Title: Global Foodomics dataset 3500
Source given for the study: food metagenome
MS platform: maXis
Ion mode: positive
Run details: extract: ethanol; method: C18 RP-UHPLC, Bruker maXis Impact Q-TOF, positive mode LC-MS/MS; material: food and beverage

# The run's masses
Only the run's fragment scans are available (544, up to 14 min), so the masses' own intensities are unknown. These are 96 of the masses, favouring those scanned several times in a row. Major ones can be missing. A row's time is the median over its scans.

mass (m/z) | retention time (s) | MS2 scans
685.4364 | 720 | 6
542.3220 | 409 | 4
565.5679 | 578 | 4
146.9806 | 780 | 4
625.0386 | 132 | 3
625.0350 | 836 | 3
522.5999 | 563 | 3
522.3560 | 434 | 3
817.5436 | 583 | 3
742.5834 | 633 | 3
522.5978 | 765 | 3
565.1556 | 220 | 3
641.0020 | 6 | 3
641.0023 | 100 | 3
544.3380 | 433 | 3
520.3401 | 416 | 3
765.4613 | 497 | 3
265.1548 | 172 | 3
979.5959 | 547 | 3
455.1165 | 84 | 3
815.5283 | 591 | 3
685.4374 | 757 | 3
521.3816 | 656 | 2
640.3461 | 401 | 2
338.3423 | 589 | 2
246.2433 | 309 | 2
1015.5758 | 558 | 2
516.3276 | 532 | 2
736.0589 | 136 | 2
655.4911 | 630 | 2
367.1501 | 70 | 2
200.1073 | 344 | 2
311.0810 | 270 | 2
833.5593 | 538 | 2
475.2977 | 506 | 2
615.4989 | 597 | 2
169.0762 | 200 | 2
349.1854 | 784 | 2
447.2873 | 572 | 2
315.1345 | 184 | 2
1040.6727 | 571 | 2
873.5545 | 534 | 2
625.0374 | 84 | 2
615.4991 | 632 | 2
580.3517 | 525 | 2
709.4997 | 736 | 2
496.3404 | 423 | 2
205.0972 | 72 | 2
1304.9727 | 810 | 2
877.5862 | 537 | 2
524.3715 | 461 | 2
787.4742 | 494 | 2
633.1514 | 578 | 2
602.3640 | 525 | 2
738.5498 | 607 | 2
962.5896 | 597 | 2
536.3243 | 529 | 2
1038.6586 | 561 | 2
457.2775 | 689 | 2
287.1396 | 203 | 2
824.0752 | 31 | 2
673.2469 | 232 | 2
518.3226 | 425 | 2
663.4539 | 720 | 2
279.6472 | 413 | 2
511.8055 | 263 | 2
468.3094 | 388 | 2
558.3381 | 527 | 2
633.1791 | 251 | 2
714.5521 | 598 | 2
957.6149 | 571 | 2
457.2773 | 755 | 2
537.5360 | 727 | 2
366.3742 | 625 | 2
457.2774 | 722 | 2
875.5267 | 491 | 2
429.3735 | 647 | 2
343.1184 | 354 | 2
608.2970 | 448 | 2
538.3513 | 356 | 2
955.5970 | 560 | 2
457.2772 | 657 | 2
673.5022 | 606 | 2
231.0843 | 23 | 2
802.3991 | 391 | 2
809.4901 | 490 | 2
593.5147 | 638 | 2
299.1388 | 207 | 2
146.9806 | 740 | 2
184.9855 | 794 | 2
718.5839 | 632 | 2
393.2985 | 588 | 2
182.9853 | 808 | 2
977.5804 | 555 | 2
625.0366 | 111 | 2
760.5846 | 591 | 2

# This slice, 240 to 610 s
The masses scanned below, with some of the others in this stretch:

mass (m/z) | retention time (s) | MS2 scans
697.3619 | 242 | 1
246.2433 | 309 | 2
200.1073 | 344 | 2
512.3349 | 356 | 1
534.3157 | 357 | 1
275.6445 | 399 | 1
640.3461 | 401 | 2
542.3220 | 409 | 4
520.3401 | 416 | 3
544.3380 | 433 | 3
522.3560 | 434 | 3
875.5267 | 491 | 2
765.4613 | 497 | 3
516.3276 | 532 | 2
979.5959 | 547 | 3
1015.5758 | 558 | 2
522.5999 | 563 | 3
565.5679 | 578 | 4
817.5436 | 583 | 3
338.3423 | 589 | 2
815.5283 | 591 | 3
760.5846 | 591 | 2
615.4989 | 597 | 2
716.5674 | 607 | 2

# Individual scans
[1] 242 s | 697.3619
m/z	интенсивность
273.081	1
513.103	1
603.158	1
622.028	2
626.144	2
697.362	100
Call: Tentative composition C37H51N4O9+. What was isolated is the M+2 isotope of that ion.

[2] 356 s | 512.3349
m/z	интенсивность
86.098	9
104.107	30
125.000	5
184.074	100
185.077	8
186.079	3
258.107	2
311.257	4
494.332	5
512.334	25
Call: A weak lead: LPC 16:0;O, C24H50NO8P, [M+H]+. Confidence 0.98.
Fragment ions: 86.098: C5H12N+ | 104.107: C5H14NO+ | 125.000: C2H6O4P+ | 184.074: C5H15NO4P+ | 512.334: precursor

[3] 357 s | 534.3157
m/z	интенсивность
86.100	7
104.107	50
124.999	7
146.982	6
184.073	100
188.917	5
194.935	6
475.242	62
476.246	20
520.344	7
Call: Appears at about the same time as scan 2, and the two masses fit one molecule, C24H50NO8P, as [M+H]+ there and [M+Na]+ here. So this ion is probably C24H50NNaO8P+.
Fragment ions: 104.107: C5H14NO+ | 146.982: C2H5NaO4P+

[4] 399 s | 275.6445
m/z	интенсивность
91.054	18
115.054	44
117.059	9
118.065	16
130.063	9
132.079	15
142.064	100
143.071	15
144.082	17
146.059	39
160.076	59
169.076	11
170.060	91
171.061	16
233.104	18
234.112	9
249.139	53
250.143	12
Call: Unknown.

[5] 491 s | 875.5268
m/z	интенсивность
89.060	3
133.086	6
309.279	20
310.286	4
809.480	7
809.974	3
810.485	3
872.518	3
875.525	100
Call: Low-mass fragments fit 133.086 C6H13O3+, 89.060 C4H9O2+. Commonly read as 133.086 (polyethylene glycol unit), though other structures fit.

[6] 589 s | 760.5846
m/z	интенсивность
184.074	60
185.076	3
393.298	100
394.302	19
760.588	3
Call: [M+H]+ of PC 34:1, C42H82NO8P (rule-based lipid annotation).
Fragment ions: 184.074: C5H15NO4P+ | 760.588: precursor

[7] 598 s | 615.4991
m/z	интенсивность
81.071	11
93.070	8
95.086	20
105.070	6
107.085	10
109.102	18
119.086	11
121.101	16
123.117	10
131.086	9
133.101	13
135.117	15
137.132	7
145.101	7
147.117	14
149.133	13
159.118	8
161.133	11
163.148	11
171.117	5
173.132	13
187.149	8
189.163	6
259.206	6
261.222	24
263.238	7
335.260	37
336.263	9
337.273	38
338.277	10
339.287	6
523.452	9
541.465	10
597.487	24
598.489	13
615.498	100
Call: Tentative composition C39H67O5+.
Fragment ions: 81.071: C6H9+ | 93.070: C7H9+ | 95.086: C7H11+ | 105.070: C8H9+ | 107.085: C8H11+ | 109.102: C8H13+ | 119.086: C9H11+ | 121.101: C9H13+ | 123.117: C9H15+ | 131.086: C10H11+ | 133.101: C10H13+ | 135.117: C10H15+ | 137.132: C10H17+ | 145.101: C11H13+ | 147.117: C11H15+ | 149.133: C11H17+ | 159.118: C12H15+ | 161.133: C12H17+ | 163.148: C12H19+ | 171.117: C13H15+ | 173.132: C13H17+ | 187.149: C14H19+ | 259.206: C18H27O+ | 261.222: C18H29O+ | 263.238: C18H31O+ | 337.273: C21H37O3+ | 523.452: C36H59O2+ | 597.487: C39H65O4+ | 615.498: precursor

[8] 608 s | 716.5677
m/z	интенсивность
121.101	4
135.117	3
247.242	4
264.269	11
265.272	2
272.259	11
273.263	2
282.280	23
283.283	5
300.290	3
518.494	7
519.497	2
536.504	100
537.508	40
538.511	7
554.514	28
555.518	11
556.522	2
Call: Likely formula C40H77NO9 ([M+H]+, ion C40H78NO9+). Confidence 0.99. Class: Sphingolipids.
Fragment ions: 264.269: C18H34N+ | 272.259: C16H34NO2+ | 282.280: C18H36NO+ | 518.494: C34H64NO2+ | 536.504: C34H66NO3+ | 554.514: C34H68NO4+

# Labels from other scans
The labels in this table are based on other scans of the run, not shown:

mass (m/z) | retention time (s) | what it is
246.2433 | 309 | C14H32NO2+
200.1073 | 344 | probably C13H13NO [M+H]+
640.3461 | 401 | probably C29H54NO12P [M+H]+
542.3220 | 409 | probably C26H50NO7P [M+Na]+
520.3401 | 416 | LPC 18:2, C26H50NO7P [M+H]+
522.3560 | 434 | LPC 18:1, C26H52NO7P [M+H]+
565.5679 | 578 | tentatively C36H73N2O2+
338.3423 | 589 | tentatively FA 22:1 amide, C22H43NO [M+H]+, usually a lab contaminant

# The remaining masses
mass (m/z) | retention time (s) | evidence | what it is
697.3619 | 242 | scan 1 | perhaps an isotope peak of C37H51N4O9+
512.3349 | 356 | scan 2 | tentatively LPC 16:0;O, C24H50NO8P [M+H]+
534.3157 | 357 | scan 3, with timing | probably [M+Na]+ of the molecule that gives 512.3349 (tentatively LPC 16:0;O)
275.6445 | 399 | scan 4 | unassigned
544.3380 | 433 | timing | probably [M+Na]+ of the molecule that gives 522.3560 (LPC 18:1)
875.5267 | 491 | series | likely a PEG-type polymer or detergent, in a series with steps of C2H4O
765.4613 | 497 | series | likely a PEG-type polymer or detergent, in a series with steps of C2H4O
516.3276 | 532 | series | likely a PEG-type polymer or detergent, in a series with steps of C2H4O
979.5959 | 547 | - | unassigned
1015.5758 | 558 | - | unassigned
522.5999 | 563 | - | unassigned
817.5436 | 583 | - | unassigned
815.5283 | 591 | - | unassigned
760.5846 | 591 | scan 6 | PC 34:1, C42H82NO8P [M+H]+
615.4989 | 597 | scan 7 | tentatively C39H67O5+
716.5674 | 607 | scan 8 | probably C40H77NO9 [M+H]+

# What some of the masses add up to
- At 356 s, 2 masses probably come from one molecule, tentatively LPC 16:0;O (C24H50NO8P): 512.3349 [M+H]+ and 534.3157 [M+Na]+.
- At 434 s, 2 masses probably come from one molecule, LPC 18:1 (C26H52NO7P): 522.3560 [M+H]+ and 544.3380 [M+Na]+.